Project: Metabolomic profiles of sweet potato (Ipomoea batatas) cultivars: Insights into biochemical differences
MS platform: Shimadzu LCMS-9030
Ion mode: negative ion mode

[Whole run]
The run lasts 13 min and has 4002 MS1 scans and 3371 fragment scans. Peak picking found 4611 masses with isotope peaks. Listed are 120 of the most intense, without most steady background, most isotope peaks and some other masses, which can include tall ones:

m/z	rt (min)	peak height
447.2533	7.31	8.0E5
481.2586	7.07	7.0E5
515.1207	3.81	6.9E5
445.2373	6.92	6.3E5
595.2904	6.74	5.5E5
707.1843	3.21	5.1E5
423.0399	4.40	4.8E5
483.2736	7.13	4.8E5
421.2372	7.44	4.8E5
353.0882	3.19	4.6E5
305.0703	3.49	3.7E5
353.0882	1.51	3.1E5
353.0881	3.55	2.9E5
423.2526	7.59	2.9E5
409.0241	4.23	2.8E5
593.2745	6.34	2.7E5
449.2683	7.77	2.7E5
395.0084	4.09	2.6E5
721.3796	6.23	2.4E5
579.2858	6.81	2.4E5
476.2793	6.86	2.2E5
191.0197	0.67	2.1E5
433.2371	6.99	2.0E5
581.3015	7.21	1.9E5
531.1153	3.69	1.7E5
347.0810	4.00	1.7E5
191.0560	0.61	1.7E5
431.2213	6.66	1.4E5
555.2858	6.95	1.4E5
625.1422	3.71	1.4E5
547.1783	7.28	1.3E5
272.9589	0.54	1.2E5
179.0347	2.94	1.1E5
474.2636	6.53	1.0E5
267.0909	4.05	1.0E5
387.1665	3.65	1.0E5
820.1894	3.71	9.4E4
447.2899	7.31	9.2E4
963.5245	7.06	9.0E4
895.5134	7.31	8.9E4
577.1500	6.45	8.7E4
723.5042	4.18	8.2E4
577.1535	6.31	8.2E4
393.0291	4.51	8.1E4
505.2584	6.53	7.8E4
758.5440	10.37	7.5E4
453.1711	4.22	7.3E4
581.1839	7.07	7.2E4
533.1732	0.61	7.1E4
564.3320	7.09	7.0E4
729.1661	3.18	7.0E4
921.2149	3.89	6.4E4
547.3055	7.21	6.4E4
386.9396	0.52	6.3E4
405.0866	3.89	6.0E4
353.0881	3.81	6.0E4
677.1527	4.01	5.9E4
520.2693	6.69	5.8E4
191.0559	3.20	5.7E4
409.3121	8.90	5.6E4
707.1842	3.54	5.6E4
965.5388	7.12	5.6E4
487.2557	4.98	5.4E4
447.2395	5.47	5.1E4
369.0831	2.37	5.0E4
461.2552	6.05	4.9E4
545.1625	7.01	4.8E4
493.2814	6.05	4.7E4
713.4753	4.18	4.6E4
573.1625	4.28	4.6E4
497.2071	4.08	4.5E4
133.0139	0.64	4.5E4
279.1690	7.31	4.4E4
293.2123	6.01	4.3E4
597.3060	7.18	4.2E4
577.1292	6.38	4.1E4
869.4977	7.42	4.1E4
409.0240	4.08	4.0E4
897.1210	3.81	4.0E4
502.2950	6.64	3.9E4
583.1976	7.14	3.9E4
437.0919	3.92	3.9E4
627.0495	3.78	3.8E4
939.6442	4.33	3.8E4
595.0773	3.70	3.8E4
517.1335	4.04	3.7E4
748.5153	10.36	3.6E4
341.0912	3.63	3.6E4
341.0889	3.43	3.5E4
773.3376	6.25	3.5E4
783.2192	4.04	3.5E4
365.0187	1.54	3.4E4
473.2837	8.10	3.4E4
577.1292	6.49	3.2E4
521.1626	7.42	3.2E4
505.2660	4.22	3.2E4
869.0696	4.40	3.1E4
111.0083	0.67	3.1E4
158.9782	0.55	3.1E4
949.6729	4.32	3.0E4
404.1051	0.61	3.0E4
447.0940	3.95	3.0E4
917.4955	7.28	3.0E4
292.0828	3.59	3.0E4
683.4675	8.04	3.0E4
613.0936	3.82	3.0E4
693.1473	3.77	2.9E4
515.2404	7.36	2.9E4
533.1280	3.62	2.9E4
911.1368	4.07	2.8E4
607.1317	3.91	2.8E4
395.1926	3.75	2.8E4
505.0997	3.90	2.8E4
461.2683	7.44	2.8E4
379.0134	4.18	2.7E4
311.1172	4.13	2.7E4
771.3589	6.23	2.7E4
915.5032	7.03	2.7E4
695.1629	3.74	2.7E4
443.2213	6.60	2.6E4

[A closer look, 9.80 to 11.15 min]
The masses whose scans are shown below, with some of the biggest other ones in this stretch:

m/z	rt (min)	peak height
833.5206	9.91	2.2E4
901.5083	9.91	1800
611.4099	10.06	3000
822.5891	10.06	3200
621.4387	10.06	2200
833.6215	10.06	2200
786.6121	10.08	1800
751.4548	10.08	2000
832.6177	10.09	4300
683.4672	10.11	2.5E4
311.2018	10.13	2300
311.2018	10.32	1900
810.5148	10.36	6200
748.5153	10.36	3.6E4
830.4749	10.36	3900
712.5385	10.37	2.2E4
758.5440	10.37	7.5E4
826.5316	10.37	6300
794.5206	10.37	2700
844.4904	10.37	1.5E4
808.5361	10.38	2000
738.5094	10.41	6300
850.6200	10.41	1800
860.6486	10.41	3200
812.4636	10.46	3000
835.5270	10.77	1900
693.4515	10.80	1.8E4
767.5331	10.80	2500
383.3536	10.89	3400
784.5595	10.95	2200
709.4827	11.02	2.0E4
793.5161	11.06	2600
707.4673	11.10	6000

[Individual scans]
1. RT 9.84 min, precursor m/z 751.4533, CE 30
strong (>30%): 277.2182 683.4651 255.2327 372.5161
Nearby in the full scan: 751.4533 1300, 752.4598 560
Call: Tentatively the lipid PA 35:3 (C38H69O8P, [M-H+HCOONa]-). This ion alone may not settle the call. (p = 0.62).
Assigned peaks:
- 255.2327 = C16H31O2-
- 277.2182 = C18H29O2-

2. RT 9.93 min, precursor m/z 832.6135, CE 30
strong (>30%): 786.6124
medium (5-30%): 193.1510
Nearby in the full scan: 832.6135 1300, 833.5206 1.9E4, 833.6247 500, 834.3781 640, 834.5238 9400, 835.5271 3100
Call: Probably HexCer 38:1;O4, C44H85NO10, as [M+HCOO]-. This scan alone may not settle the call. (p = 0.75).
Assigned peaks:
- 786.6124 = C44H84NO10- (loss of CH2O2)

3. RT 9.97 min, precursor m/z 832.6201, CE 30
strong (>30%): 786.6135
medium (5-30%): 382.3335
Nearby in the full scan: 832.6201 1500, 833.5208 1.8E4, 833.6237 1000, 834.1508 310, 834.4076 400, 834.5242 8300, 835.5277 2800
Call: The ion is C45H86NO12-.

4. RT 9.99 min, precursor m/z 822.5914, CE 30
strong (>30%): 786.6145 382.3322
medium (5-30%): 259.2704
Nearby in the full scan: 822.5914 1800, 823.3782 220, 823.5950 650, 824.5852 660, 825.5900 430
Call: Elutes with scan 2, and together they fit one molecule, C44H85NO10, as [M+HCOO]- there and [M+Cl]- here. That would make the ion C44H85ClNO10-.

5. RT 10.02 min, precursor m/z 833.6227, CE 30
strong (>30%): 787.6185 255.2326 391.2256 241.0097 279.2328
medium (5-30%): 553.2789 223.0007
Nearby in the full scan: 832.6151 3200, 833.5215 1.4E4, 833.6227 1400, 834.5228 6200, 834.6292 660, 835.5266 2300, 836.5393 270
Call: Ion formula probably C45H86NO12-. The selected precursor is its M+1 isotope peak. (p = 0.73) The spectrum may be mixed.

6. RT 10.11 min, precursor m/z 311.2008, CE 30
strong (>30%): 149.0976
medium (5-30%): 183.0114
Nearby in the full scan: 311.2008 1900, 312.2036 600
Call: Likely formula C21H28O2 ([M-H]-, ion C21H27O2-). (p = 0.78).
Assigned peaks:
- 149.0976 = C10H13O-
Candidates for C21H28O2 [M-H]-, with the chance of each:
- 10% 2-[(3,5-diethyl-2-hydroxyphenyl)methyl]-4,6-diethylphenol, CCc1cc(CC)c(O)c(Cc2cc(CC)cc(CC)c2O)c1
- 7% Cc1cc(Cc2cc(C)c(C(C)C)cc2O)c(O)cc1C(C)C
- 6% 2-tert-butyl-6-[(3-tert-butyl-2-hydroxyphenyl)methyl]phenol, CC(C)(C)c1cccc(Cc2cccc(C(C)(C)C)c2O)c1O
- 6% 4-tert-butyl-2-[(5-tert-butyl-2-hydroxyphenyl)methyl]phenol, CC(C)(C)c1ccc(O)c(Cc2cc(C(C)(C)C)ccc2O)c1
- 71% none of these

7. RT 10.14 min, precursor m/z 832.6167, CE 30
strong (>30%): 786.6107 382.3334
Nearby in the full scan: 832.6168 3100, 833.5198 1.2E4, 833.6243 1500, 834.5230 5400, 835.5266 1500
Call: The ion is C45H86NO12-. (p = 1.00).
Assigned peaks:
- 382.3334 = C23H44NO3-
- 786.6107 = C44H84NO10- (loss of CH2O2)

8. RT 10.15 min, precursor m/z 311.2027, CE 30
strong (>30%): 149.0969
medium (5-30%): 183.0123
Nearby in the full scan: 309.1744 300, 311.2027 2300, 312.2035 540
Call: Likely formula C21H28O2 ([M-H]-, ion C21H27O2-). (p = 0.78).
Assigned peaks:
- 149.0969 = C10H13O-
Candidates for C21H28O2 [M-H]-, with the chance of each:
- 10% 2-[(3,5-diethyl-2-hydroxyphenyl)methyl]-4,6-diethylphenol, CCc1cc(CC)c(O)c(Cc2cc(CC)cc(CC)c2O)c1
- 7% Cc1cc(Cc2cc(C)c(C(C)C)cc2O)c(O)cc1C(C)C
- 6% 2-tert-butyl-6-[(3-tert-butyl-2-hydroxyphenyl)methyl]phenol, CC(C)(C)c1cccc(Cc2cccc(C(C)(C)C)c2O)c1O
- 6% 4-tert-butyl-2-[(5-tert-butyl-2-hydroxyphenyl)methyl]phenol, CC(C)(C)c1ccc(O)c(Cc2cc(C(C)(C)C)ccc2O)c1
- 71% none of these

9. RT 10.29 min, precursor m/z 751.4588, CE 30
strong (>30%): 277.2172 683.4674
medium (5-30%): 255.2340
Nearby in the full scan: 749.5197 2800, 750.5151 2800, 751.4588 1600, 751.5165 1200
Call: Ion formula probably C39H69NaO10P-. This ion alone may not settle the call. (p = 0.55).
Assigned peaks:
- 255.2340 = C16H31O2-
- 277.2172 = C18H29O2-

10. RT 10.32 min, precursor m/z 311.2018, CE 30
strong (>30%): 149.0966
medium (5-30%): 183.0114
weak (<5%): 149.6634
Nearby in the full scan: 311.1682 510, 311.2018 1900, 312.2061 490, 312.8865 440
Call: Likely formula C21H28O2 ([M-H]-, ion C21H27O2-). (p = 0.78).
Assigned peaks:
- 149.0966 = C10H13O-
Candidates for C21H28O2 [M-H]-, with the chance of each:
- 10% 2-[(3,5-diethyl-2-hydroxyphenyl)methyl]-4,6-diethylphenol, CCc1cc(CC)c(O)c(Cc2cc(CC)cc(CC)c2O)c1
- 7% Cc1cc(Cc2cc(C)c(C(C)C)cc2O)c(O)cc1C(C)C
- 6% 2-tert-butyl-6-[(3-tert-butyl-2-hydroxyphenyl)methyl]phenol, CC(C)(C)c1cccc(Cc2cccc(C(C)(C)C)c2O)c1O
- 6% 4-tert-butyl-2-[(5-tert-butyl-2-hydroxyphenyl)methyl]phenol, CC(C)(C)c1ccc(O)c(Cc2cc(C(C)(C)C)ccc2O)c1
- 71% none of these

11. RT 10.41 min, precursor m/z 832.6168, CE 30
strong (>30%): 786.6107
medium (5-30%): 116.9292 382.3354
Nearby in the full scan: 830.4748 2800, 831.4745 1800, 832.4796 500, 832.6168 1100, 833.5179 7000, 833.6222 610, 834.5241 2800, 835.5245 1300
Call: The ion is C45H86NO12-. (p = 1.00). Likely class: Fatty Acyls.
Assigned peaks:
- 786.6107 = C44H84NO10- (loss of CH2O2)

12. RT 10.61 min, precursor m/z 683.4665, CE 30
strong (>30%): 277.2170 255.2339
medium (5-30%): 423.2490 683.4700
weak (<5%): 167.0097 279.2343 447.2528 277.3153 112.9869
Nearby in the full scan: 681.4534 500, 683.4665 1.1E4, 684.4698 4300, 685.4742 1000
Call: This mass peaks at the same time as that of scan 1, and the two masses fit one molecule, C38H69O8P, as [M-H+HCOONa]- there and [M-H]- here. The ion is then C38H68O8P-.
Assigned peaks:
- 255.2339 = C16H31O2-
- 277.2170 = C18H29O2-
- 423.2490 = C20H40O7P-
- 683.4700 = C38H68O8P- precursor
Candidates for C38H69O8P [M-H]-, with the chance of each:
- 28% CCC=CCC=CCC=CCCCCCCCC(=O)OC(COC(=O)CCCCCCCCCCCCCCC)COP(=O)(O)OC
- 4% CCC=CCC=CCC=CCCCCCCCC(=O)OCC(COP(=O)(O)OC)OC(=O)CCCCCCCCCCCCCCC (in silico)
- 68% none of these

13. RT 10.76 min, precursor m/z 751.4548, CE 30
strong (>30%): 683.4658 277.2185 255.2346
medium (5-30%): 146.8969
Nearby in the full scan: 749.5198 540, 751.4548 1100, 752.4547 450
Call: Ion formula probably C39H69NaO10P-. This ion alone may not settle the call.

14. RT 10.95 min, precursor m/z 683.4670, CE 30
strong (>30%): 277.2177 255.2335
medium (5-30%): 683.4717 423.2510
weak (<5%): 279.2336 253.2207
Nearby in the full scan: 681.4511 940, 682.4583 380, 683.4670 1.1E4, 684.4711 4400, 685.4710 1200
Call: This mass peaks at the same time as that of scan 1, and the two masses fit one molecule, C38H69O8P, as [M-H+HCOONa]- there and [M-H]- here. The ion is then C38H68O8P-.
Assigned peaks:
- 255.2335 = C16H31O2-
- 277.2177 = C18H29O2-
- 423.2510 = C20H40O7P-
- 683.4717 = C38H68O8P- precursor
Candidates for C38H69O8P [M-H]-, with the chance of each:
- 10% CCCCCC=CCC=CCC=CCCCCC(=O)OC(COC(=O)CCCCCCCCCCCCCCC)COP(=O)(O)OC (in silico)
- 7% CCC=CCC=CCC=CCCCCCCCC(=O)OCC(COP(=O)(O)OC)OC(=O)CCCCCCCCCCCCCCC (in silico)
- 83% none of these

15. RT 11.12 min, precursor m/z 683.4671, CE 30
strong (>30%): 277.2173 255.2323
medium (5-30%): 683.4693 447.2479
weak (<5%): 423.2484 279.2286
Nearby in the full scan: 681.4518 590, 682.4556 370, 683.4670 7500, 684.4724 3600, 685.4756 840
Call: This mass peaks at the same time as that of scan 1, and together they fit one molecule, C38H69O8P, as [M-H+HCOONa]- there and [M-H]- here. So this ion is probably C38H68O8P-.
Assigned peaks:
- 255.2323 = C16H31O2-
- 277.2173 = C18H29O2-
- 683.4693 = C38H68O8P- precursor
Candidates for C38H69O8P [M-H]-, with the chance of each:
- 10% CCCCCC=CCC=CCC=CCCCCC(=O)OC(COC(=O)CCCCCCCCCCCCCCC)COP(=O)(O)OC (in silico)
- 7% CCC=CCC=CCC=CCCCCCCCC(=O)OCC(COP(=O)(O)OC)OC(=O)CCCCCCCCCCCCCCC (in silico)
- 83% none of these

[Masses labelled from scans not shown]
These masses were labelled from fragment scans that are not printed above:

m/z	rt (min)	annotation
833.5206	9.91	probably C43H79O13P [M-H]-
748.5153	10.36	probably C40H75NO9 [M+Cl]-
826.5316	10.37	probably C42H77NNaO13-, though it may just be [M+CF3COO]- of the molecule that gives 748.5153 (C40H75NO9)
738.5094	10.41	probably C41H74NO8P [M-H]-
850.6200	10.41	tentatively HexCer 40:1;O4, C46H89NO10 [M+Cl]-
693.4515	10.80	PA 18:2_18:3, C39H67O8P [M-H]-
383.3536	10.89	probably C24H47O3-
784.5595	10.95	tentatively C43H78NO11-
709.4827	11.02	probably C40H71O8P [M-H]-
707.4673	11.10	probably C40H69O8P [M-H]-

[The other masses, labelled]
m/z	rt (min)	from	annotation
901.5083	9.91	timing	probably [M-H+HCOONa]- of the molecule that gives 833.5206 (C43H79O13P)
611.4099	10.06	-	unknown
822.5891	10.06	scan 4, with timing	probably [M+Cl]- of the molecule that gives 832.6177 (likely HexCer 38:1;O4)
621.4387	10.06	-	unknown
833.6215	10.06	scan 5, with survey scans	probably an isotope peak of 832.6177
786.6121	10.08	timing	probably [M-H]- of the molecule that gives 832.6177 (likely HexCer 38:1;O4)
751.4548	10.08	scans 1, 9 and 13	tentatively PA 35:3, C38H69O8P [M-H+HCOONa]-
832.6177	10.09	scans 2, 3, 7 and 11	likely HexCer 38:1;O4, C44H85NO10 [M+HCOO]-
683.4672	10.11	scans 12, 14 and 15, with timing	probably [M-H]- of the molecule that gives 751.4548 (tentatively PA 35:3)
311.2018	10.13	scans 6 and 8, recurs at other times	probably C21H28O2 [M-H]- (perhaps background, or a peak's tail)
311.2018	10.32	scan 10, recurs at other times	probably C21H28O2 [M-H]- (perhaps background, or a peak's tail)
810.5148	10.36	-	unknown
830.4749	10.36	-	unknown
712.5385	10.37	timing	probably [M-H]- of the molecule that gives 748.5153 (C40H75NO9)
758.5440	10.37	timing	probably [M+HCOO]- of the molecule that gives 748.5153 (C40H75NO9)
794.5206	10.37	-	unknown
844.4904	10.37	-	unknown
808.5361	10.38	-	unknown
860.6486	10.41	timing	probably [M+HCOO]- of the molecule that gives 850.6200 (tentatively HexCer 40:1;O4)
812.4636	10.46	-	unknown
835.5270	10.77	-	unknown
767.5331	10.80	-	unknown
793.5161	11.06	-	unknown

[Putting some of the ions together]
- At 9.91 min, 2 masses probably come from one molecule, C43H79O13P: 833.5206 [M-H]- and 901.5083 [M-H+HCOONa]-.
- At 10.08 min, 2 masses probably come from one molecule, tentatively PA 35:3 (C38H69O8P): 751.4548 [M-H+HCOONa]- and 683.4672 [M-H]-.
- At 10.09 min, 3 masses probably come from one molecule, likely HexCer 38:1;O4 (C44H85NO10): 832.6177 [M+HCOO]-, 786.6121 [M-H]- and 822.5891 [M+Cl]-.
- At 10.36 min, 3 masses probably come from one molecule, C40H75NO9: 748.5153 [M+Cl]-, 712.5385 [M-H]- and 758.5440 [M+HCOO]-.
- At 10.41 min, 2 masses probably come from one molecule, tentatively HexCer 40:1;O4 (C46H89NO10): 850.6200 [M+Cl]- and 860.6486 [M+HCOO]-.